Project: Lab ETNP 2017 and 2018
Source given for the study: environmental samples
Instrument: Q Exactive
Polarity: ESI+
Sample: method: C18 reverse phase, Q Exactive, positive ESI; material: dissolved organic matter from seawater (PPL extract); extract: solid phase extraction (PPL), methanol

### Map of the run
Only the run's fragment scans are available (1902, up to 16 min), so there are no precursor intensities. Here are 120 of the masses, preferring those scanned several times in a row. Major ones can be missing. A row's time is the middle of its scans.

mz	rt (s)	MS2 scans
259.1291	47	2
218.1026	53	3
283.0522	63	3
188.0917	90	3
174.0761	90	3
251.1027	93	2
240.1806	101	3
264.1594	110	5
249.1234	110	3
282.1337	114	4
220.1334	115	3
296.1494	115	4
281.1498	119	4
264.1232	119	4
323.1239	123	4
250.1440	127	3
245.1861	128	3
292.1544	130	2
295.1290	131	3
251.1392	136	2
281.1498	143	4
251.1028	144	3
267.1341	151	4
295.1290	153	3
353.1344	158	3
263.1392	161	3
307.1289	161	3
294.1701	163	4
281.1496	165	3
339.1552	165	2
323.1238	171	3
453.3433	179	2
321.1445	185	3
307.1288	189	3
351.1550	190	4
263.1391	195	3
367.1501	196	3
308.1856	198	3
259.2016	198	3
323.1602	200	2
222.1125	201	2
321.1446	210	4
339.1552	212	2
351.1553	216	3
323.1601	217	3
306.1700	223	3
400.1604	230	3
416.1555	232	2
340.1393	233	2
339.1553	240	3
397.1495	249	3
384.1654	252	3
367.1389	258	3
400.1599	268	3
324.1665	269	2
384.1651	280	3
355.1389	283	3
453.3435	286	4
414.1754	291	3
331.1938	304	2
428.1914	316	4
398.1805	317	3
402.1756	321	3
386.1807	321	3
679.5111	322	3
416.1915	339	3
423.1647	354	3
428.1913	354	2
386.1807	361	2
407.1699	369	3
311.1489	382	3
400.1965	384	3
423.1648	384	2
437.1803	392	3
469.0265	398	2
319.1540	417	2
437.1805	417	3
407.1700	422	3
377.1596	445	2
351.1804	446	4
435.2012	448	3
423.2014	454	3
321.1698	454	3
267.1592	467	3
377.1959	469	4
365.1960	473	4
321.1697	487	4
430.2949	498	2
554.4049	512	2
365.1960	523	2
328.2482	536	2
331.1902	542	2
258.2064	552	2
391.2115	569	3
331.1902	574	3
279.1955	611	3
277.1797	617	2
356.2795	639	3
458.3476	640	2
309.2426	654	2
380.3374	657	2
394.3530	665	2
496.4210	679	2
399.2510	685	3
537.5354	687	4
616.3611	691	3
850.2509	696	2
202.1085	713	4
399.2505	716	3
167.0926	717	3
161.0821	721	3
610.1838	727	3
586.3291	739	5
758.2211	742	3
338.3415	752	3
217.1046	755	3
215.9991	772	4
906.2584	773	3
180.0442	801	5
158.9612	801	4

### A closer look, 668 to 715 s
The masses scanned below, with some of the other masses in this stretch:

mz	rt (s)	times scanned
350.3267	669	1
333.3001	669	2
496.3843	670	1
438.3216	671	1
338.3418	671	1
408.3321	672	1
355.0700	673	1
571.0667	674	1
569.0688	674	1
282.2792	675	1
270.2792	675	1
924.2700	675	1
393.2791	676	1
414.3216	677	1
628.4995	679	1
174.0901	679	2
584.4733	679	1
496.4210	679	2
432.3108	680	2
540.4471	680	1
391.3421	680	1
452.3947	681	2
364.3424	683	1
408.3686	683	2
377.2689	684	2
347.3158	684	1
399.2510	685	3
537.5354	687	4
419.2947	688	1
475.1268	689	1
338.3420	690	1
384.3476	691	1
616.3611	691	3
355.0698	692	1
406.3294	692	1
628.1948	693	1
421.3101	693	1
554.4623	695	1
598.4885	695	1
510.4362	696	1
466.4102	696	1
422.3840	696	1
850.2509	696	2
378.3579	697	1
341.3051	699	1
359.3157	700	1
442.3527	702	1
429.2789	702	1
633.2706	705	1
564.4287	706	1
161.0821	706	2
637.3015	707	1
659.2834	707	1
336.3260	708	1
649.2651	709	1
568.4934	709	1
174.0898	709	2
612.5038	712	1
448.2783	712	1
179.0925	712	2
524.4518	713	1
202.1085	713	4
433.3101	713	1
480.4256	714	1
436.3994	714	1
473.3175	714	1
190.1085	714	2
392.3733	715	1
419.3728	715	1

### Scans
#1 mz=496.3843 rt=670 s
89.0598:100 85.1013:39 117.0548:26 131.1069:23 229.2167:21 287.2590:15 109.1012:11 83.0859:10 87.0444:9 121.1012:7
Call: Likely formula C25H50O8 ([M+NH4]+, ion C25H54NO8+).
Peak assignments:
83.0859 C6H11+
85.1013 C6H13+
87.0444 C4H7O2+
89.0598 C4H9O2+
109.1012 C8H13+
117.0548 C5H9O3+
121.1012 C9H13+
131.1069 C7H15O2+
229.2167 C14H29O2+
287.2590 C17H35O3+

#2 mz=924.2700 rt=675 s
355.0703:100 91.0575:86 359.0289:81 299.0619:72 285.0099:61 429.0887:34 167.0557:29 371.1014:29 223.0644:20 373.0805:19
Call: Likely siloxane background ion.

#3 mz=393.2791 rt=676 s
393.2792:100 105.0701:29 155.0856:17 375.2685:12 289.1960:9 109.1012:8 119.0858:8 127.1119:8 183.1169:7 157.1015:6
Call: The ion is C27H37O2+.
Peak assignments:
105.0701 C8H9+
109.1012 C8H13+
119.0858 C9H11+
127.1119 C8H15O+
155.0856 C12H11+
157.1015 C12H13+
183.1169 C14H15+
289.1960 C22H25+
375.2685 C27H35O+
393.2792 C27H37O2+ precursor

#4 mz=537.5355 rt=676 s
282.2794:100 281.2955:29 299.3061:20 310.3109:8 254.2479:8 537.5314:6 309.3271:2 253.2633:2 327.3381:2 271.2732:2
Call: Tentatively N-[2-(hexadecanoylamino)ethyl]hexadecanamide, CCCCCCCCCCCCCCCC(=O)NCCNC(=O)CCCCCCCCCCCCCCC or a related isomer (C34H68N2O2, [M+H]+).
Peak assignments:
254.2479 C16H32NO+
281.2955 C18H37N2+
282.2794 C18H36NO+
299.3061 C18H39N2O+
310.3109 C20H40NO+
537.5314 C34H69N2O2+ precursor

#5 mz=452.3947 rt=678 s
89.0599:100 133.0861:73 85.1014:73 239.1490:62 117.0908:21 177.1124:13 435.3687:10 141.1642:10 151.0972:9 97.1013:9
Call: Tentatively CCCCCCCCCCCCCCOCCOCCOCCOCCOCCO or a related isomer (C24H50O6, [M+NH4]+).
Peak assignments:
85.1014 C6H13+
97.1013 C7H13+
117.0908 C6H13O2+
141.1642 C10H21+
151.0972 C6H15O4+
239.1490 C10H23O6+
435.3687 C24H51O6+

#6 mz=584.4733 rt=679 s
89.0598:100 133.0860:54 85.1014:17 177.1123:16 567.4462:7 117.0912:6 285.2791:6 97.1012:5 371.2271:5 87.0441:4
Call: Tentatively CCCCCCCCCCCCCCOCCOCCOCCOCCOCCOCCOCCOCCO or a related isomer (C30H62O9, [M+NH4]+).
Peak assignments:
85.1014 C6H13+
87.0441 C4H7O2+
89.0598 C4H9O2+
97.1012 C7H13+
117.0912 C6H13O2+
133.0860 C6H13O3+
177.1123 C8H17O4+
285.2791 C18H37O2+
371.2271 C16H35O9+
567.4462 C30H63O9+

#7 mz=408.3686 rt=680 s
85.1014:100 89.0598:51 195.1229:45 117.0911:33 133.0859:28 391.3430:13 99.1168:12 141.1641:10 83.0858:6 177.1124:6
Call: Likely formula C22H46O5 ([M+NH4]+, ion C22H50NO5+).
Ranked candidates for C22H46O5 [M+NH4]+:
CCCCCCCCCCOCC(C)OCC(C)OCC(C)OCC(C)O 25%
2-[2-[2-(2-tetradecoxyethoxy)ethoxy]ethoxy]ethanol, CCCCCCCCCCCCCCOCCOCCOCCOCCO 14%
1-[2-[2-[2-(2-butoxyethoxy)ethoxy]ethoxy]ethoxy]decane, CCCCCCCCCCOCCOCCOCCOCCOCCCC 10%
not listed 51%
Peak assignments:
83.0858 C6H11+
85.1014 C6H13+
99.1168 C7H15+
117.0911 C6H13O2+
141.1641 C10H21+
195.1229 C8H19O5+
391.3430 C22H47O5+

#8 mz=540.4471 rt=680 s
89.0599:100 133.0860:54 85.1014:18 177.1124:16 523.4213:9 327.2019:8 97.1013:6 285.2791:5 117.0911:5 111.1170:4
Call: Tentatively CCCCCCCCCCCCCCOCCOCCOCCOCCOCCOCCOCCO or a related isomer (C28H58O8, [M+NH4]+).
Peak assignments:
85.1014 C6H13+
97.1013 C7H13+
111.1170 C8H15+
117.0911 C6H13O2+
285.2791 C18H37O2+
327.2019 C14H31O8+
523.4213 C28H59O8+

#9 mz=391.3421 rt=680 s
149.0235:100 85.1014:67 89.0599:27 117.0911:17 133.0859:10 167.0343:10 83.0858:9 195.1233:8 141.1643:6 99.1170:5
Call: Elutes with scan 7, and together they fit one molecule, C22H46O5, as [M+NH4]+ there and [M+H]+ here. The ion is then C22H47O5+.
Ranked candidates for C22H46O5 [M+H]+:
2-[2-[2-(2-tetradecoxyethoxy)ethoxy]ethoxy]ethanol, CCCCCCCCCCCCCCOCCOCCOCCOCCO 9%
CCCCCCCCCCOCC(C)OCC(C)OCC(C)OCC(C)O 4%
not listed 87%
Peak assignments:
83.0858 C6H11+
85.1014 C6H13+
99.1170 C7H15+
117.0911 C6H13O2+
141.1643 C10H21+
195.1233 C8H19O5+

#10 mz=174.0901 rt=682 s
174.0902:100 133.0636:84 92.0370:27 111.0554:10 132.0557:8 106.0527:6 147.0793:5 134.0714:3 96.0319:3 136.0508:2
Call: Fragments with one fitting formula: 132.0557 C7H6N3+.

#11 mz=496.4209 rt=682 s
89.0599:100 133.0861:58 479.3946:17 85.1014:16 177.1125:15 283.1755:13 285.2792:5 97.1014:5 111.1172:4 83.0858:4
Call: Tentatively 3,6,9,12,15,18-Hexaoxadotriacontan-1-ol, CCCCCCCCCCCCCCOCCOCCOCCOCCOCCOCCO or a related isomer (C26H54O7, [M+NH4]+).
Peak assignments:
85.1014 C6H13+
97.1014 C7H13+
283.1755 C12H27O7+
479.3946 C26H55O7+

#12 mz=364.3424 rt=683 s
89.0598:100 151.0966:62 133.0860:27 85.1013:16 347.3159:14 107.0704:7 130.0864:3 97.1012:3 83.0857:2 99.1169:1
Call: Tentatively 2-[2-(2-tetradecoxyethoxy)ethoxy]ethanol, CCCCCCCCCCCCCCOCCOCCOCCO or a related isomer (C20H42O4, [M+NH4]+).
Peak assignments:
85.1013 C6H13+
107.0704 C4H11O3+
151.0966 C6H15O4+
347.3159 C20H43O4+

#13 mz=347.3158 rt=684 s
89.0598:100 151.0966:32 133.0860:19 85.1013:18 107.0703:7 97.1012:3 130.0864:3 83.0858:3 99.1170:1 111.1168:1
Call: Elutes with scan 12, and together they fit one molecule, C20H42O4, as [M+NH4]+ there and [M+H]+ here. [M+H]+ of C20H42O4; probably 2-[2-(2-tetradecoxyethoxy)ethoxy]ethanol, CCCCCCCCCCCCCCOCCOCCOCCO or a near isomer.
Peak assignments:
85.1013 C6H13+
107.0703 C4H11O3+
151.0966 C6H15O4+

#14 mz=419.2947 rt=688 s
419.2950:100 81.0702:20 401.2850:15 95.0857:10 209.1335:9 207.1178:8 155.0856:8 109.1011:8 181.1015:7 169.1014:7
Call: The ion is C29H39O2+.
Peak assignments:
81.0702 C6H9+
95.0857 C7H11+
109.1011 C8H13+
155.0856 C12H11+
169.1014 C13H13+
181.1015 C14H13+
207.1178 C16H15+
209.1335 C16H17+
401.2850 C29H37O+
419.2950 C29H39O2+ precursor

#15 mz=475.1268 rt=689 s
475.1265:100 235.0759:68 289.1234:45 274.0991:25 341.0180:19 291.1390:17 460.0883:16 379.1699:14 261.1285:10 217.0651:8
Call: Not annotated.

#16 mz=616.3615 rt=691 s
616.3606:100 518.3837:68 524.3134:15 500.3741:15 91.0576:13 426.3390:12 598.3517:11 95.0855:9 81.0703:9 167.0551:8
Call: Losses from the precursor: H2O to 598.3517, H3PO4 to 518.3837. Fragments with one fitting formula: 95.0855 C7H11+, 81.0703 C6H9+.

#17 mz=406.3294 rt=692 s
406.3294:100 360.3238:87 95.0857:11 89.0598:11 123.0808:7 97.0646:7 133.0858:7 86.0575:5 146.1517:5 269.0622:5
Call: Best ion formula, uncertain: C23H45NNaO3+.
Ranked candidates for C23H45NO3 [M+Na]+:
11-(dodecanoylamino)undecanoic acid, CCCCCCCCCCCC(=O)NCCCCCCCCCCC(=O)O 11%
methyl 4-(octadecylamino)-4-oxobutanoate, CCCCCCCCCCCCCCCCCCNC(=O)CCC(=O)OC 7%
not listed 82%
Peak assignments:
95.0857 C7H11+
97.0646 C6H9O+
123.0808 C8H11O+
360.3238 C22H43NNaO+
406.3294 C23H45NNaO3+ precursor

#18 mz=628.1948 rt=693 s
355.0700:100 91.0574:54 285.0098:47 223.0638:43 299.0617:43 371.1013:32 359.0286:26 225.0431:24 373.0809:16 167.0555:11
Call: Likely siloxane background ion.

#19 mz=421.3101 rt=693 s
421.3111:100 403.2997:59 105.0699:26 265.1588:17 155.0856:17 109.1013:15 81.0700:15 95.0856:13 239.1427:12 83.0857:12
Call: The ion is C29H41O2+.
Peak assignments:
81.0700 C6H9+
83.0857 C6H11+
95.0856 C7H11+
105.0699 C8H9+
109.1013 C8H13+
155.0856 C12H11+
239.1427 C17H19O+
265.1588 C19H21O+
403.2997 C29H39O+
421.3111 C29H41O2+ precursor

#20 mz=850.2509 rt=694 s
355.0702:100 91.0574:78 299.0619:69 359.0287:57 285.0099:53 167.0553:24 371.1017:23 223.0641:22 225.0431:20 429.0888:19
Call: Likely siloxane background ion.

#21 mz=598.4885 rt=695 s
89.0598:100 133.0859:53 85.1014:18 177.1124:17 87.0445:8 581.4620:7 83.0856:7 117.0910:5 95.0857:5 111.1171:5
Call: Tentatively CCCCCCCCCCCCCCCOCCOCCOCCOCCOCCOCCOCCOCCO or a related isomer (C31H64O9, [M+NH4]+).
Peak assignments:
83.0856 C6H11+
85.1014 C6H13+
87.0445 C4H7O2+
95.0857 C7H11+
111.1171 C8H15+
117.0910 C6H13O2+
581.4620 C31H65O9+

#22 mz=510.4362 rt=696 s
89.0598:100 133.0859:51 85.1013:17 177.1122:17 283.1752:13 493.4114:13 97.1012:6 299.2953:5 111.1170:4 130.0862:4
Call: Tentatively CCCCCCCCCCCCCCCOCCOCCOCCOCCOCCOCCO or a related isomer (C27H56O7, [M+NH4]+).
Peak assignments:
85.1013 C6H13+
97.1012 C7H13+
283.1752 C12H27O7+
493.4114 C27H57O7+

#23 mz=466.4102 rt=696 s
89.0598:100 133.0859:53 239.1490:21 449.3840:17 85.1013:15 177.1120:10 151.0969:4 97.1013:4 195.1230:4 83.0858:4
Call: Tentatively CCCCCCCCCCCCCCCOCCOCCOCCOCCOCCO or a related isomer (C25H52O6, [M+NH4]+).
Peak assignments:
85.1013 C6H13+
97.1013 C7H13+
151.0969 C6H15O4+
195.1230 C8H19O5+
239.1490 C10H23O6+
449.3840 C25H53O6+

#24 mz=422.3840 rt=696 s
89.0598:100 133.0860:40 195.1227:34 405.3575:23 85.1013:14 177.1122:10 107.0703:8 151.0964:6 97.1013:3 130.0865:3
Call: Tentatively 2-[2-[2-(2-pentadecoxyethoxy)ethoxy]ethoxy]ethanol, CCCCCCCCCCCCCCCOCCOCCOCCOCCO or a related isomer (C23H48O5, [M+NH4]+). Class: Organooxygen compounds.
Peak assignments:
85.1013 C6H13+
107.0703 C4H11O3+
151.0964 C6H15O4+
195.1227 C8H19O5+
405.3575 C23H49O5+

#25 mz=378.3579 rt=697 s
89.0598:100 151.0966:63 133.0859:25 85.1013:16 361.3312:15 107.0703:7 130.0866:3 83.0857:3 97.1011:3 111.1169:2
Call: Tentatively 2-[2-(2-pentadecoxyethoxy)ethoxy]ethanol, CCCCCCCCCCCCCCCOCCOCCOCCO or a related isomer (C21H44O4, [M+NH4]+).
Peak assignments:
85.1013 C6H13+
107.0703 C4H11O3+
151.0966 C6H15O4+
361.3312 C21H45O4+

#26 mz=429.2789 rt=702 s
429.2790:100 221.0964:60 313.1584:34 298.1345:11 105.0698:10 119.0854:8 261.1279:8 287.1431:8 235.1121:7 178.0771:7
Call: Candidate ion formulas, none certain: C30H37O2+, score 0.88. Assuming C30H37O2+: fragments: 313.1584 C23H21O+, 287.1431 C21H19O+, 261.1279 C19H17O+, 235.1121 C17H15O+, 221.0964 C16H13O+, 119.0854 C9H11+, 105.0698 C8H9+.

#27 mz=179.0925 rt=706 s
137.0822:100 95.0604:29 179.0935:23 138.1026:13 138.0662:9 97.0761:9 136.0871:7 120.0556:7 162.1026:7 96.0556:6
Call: Likely formula C8H10N4O ([M+H]+, ion C8H11N4O+).
Peak assignments:
95.0604 C5H7N2+
96.0556 C4H6N3+
97.0761 C5H9N2+
120.0556 C6H6N3+
136.0871 C7H10N3+
137.0822 C6H9N4+
138.0662 C6H8N3O+
179.0935 C8H11N4O+ precursor

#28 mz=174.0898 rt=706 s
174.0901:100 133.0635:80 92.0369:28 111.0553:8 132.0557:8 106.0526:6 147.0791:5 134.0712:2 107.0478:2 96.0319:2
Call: Fragments with one fitting formula: 132.0557 C7H6N3+.

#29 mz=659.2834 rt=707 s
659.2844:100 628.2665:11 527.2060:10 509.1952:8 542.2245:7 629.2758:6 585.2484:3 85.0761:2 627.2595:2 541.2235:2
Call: Best ion formula, uncertain: C37H40N4NaO6+.
Ranked candidates for C37H40N4O6 [M+Na]+:
C=CC1=C(C)C2=CC3=NC(=C(CC(=O)OC)C4=NC(=CC5=NC(=CC1=N2)C(C)=C5CC)C(C)=C4C(=O)OC)C(CCC(=O)OC)C3C 19%
C=Cc1c2[nH]c(c1C)C=C1NC(=C3c4[nH]c(c(C)c4C(=O)C3C(=O)OC)C=c3[nH]c(c(C=O)c3CC)=C2)C(CCC(=O)OCC)C1C 19%
not listed 62%
Peak assignments:
85.0761 C4H9N2+
527.2060 C31H28N4NaO3+
541.2235 C34H29N4O3+
627.2595 C36H36N4NaO5+
628.2665 C36H37N4NaO5+•
659.2844 C37H40N4NaO6+ precursor

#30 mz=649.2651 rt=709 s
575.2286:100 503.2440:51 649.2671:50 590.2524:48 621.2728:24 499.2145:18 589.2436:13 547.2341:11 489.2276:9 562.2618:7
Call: Losses from the precursor: C2H4O2 to 589.2436. Candidate ion formulas, none certain: C32H40F3N4O5S+, score 0.11.

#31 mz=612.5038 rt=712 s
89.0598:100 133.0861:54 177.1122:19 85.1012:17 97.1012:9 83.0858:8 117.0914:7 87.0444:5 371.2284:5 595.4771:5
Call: Tentatively CCCCCCCCCCCCCCCCOCCOCCOCCOCCOCCOCCOCCOCCO or a related isomer (C32H66O9, [M+NH4]+). Class: Organooxygen compounds.
Peak assignments:
83.0858 C6H11+
85.1012 C6H13+
87.0444 C4H7O2+
97.1012 C7H13+
117.0914 C6H13O2+
371.2284 C16H35O9+
595.4771 C32H67O9+

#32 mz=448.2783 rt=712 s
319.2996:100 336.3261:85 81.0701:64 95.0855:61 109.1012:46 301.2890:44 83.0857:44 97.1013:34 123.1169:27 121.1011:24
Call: Fragments with one fitting formula: 123.1169 C9H15+, 121.1011 C9H13+, 109.1012 C8H13+, 97.1013 C7H13+, 95.0855 C7H11+, 83.0857 C6H11+, 81.0701 C6H9+.

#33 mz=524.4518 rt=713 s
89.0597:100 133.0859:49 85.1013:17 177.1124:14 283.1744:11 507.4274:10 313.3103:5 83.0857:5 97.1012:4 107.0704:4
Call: Tentatively CCCCCCCCCCCCCCCCOCCOCCOCCOCCOCCOCCO or a related isomer (C28H58O7, [M+NH4]+).
Peak assignments:
83.0857 C6H11+
85.1013 C6H13+
97.1012 C7H13+
283.1744 C12H27O7+

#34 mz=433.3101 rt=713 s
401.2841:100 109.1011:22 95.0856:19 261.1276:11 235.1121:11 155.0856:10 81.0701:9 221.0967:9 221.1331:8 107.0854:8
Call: Best ion formula, uncertain: C30H41O2+.
Peak assignments:
81.0701 C6H9+
95.0856 C7H11+
107.0854 C8H11+
109.1011 C8H13+
155.0856 C12H11+
221.0967 C16H13O+
221.1331 C17H17+
235.1121 C17H15O+
261.1276 C19H17O+
401.2841 C29H37O+

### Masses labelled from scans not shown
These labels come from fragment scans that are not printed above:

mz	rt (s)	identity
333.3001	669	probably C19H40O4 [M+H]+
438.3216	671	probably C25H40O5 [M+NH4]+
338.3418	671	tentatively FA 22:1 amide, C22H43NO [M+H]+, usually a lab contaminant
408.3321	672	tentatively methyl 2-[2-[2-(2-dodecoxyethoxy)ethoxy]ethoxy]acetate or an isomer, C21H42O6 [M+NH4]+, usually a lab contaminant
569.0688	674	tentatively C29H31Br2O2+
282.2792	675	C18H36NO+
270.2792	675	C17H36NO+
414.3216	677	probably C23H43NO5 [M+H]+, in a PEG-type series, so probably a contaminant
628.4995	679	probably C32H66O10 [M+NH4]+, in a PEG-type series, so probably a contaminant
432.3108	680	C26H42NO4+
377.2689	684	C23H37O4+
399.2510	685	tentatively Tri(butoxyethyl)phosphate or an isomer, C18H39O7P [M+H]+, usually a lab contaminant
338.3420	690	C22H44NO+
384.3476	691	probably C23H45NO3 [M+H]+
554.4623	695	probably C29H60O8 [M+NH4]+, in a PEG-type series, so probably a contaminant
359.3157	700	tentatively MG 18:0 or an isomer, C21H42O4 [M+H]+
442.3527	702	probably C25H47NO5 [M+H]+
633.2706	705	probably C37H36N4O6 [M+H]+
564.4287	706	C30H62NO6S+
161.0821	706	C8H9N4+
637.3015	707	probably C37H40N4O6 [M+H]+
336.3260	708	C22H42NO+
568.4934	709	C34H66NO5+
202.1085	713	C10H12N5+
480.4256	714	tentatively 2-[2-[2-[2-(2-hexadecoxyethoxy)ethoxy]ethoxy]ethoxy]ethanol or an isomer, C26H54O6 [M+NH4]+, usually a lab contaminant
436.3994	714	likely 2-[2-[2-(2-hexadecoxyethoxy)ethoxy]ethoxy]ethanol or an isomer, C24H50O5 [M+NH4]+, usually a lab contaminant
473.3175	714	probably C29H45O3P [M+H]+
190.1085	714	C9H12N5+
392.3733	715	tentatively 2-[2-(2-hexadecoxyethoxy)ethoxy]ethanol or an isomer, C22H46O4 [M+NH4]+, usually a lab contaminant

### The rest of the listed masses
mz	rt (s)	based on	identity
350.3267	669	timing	probably [M+NH4]+ of the molecule that gives 333.3001 (C19H40O4)
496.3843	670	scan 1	probably C25H50O8 [M+NH4]+
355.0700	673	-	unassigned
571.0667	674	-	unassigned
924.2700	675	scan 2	probably a siloxane background ion
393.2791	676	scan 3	C27H37O2+
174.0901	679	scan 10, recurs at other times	unassigned (perhaps background, or a peak's tail)
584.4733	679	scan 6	tentatively CCCCCCCCCCCCCCOCCOCCOCCOCCOCCOCCOCCOCCO or an isomer, C30H62O9 [M+NH4]+, usually a lab contaminant
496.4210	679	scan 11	tentatively 3,6,9,12,15,18-Hexaoxadotriacontan-1-ol or an isomer, C26H54O7 [M+NH4]+, usually a lab contaminant
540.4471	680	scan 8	tentatively CCCCCCCCCCCCCCOCCOCCOCCOCCOCCOCCOCCO or an isomer, C28H58O8 [M+NH4]+, usually a lab contaminant
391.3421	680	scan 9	probably C22H46O5 [M+H]+
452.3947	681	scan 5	tentatively CCCCCCCCCCCCCCOCCOCCOCCOCCOCCO or an isomer, C24H50O6 [M+NH4]+, usually a lab contaminant
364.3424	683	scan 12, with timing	probably [M+NH4]+ of the molecule that gives 347.3158 (likely 2-[2-(2-tetradecoxyethoxy)ethoxy]ethanol or an isomer), usually a lab contaminant
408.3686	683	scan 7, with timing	probably [M+NH4]+ of the molecule that gives 391.3421 (C22H46O5)
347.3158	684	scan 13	likely 2-[2-(2-tetradecoxyethoxy)ethoxy]ethanol or an isomer, C20H42O4 [M+H]+, usually a lab contaminant
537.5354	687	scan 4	tentatively N-[2-(hexadecanoylamino)ethyl]hexadecanamide or an isomer, C34H68N2O2 [M+H]+, usually a lab contaminant
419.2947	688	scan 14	C29H39O2+
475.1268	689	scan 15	unassigned
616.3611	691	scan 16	unassigned
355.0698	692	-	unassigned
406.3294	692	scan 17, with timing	probably [M+Na]+ of the molecule that gives 384.3476 (C23H45NO3)
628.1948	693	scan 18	probably a siloxane background ion
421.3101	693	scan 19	C29H41O2+
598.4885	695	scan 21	tentatively CCCCCCCCCCCCCCCOCCOCCOCCOCCOCCOCCOCCOCCO or an isomer, C31H64O9 [M+NH4]+, usually a lab contaminant
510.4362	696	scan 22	tentatively CCCCCCCCCCCCCCCOCCOCCOCCOCCOCCOCCO or an isomer, C27H56O7 [M+NH4]+, usually a lab contaminant
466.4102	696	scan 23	tentatively CCCCCCCCCCCCCCCOCCOCCOCCOCCOCCO or an isomer, C25H52O6 [M+NH4]+, usually a lab contaminant
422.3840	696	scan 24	tentatively 2-[2-[2-(2-pentadecoxyethoxy)ethoxy]ethoxy]ethanol or an isomer, C23H48O5 [M+NH4]+, usually a lab contaminant
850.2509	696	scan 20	probably a siloxane background ion
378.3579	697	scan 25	tentatively 2-[2-(2-pentadecoxyethoxy)ethoxy]ethanol or an isomer, C21H44O4 [M+NH4]+, usually a lab contaminant
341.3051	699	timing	probably [M+H-H2O]+ of the molecule that gives 359.3157 (tentatively MG 18:0 or an isomer)
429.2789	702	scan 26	unassigned
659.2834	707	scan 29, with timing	probably [M+Na]+ of the molecule that gives 637.3015 (C37H40N4O6)
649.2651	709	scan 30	unassigned
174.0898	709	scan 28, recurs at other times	unassigned (perhaps background, or a peak's tail)
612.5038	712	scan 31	tentatively CCCCCCCCCCCCCCCCOCCOCCOCCOCCOCCOCCOCCOCCO or an isomer, C32H66O9 [M+NH4]+, usually a lab contaminant
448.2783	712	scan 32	unassigned
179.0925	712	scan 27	probably C8H10N4O [M+H]+
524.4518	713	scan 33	tentatively CCCCCCCCCCCCCCCCOCCOCCOCCOCCOCCOCCO or an isomer, C28H58O7 [M+NH4]+, usually a lab contaminant
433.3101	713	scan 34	tentatively C30H41O2+
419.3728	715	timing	probably [M+H]+ of the molecule that gives 436.3994 (C24H50O5), usually a lab contaminant

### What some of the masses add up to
- At 669 s, 2 masses probably come from one molecule, C19H40O4: 333.3001 [M+H]+ and 350.3267 [M+NH4]+.
- At 680 s, 2 masses probably come from one molecule, C22H46O5: 391.3421 [M+H]+ and 408.3686 [M+NH4]+.
- At 684 s, 2 masses probably come from one molecule, likely 2-[2-(2-tetradecoxyethoxy)ethoxy]ethanol or an isomer (C20H42O4), usually a lab contaminant: 347.3158 [M+H]+ and 364.3424 [M+NH4]+.
- At 691 s, 2 masses probably come from one molecule, C23H45NO3: 384.3476 [M+H]+ and 406.3294 [M+Na]+.
- At 700 s, 2 masses probably come from one molecule, tentatively MG 18:0 or an isomer (C21H42O4): 359.3157 [M+H]+ and 341.3051 [M+H-H2O]+.
- At 707 s, 2 masses probably come from one molecule, C37H40N4O6: 637.3015 [M+H]+ and 659.2834 [M+Na]+.
- At 714 s, 2 masses probably come from one molecule, likely 2-[2-[2-(2-hexadecoxyethoxy)ethoxy]ethoxy]ethanol or an isomer (C24H50O5), usually a lab contaminant: 436.3994 [M+NH4]+ and 419.3728 [M+H]+.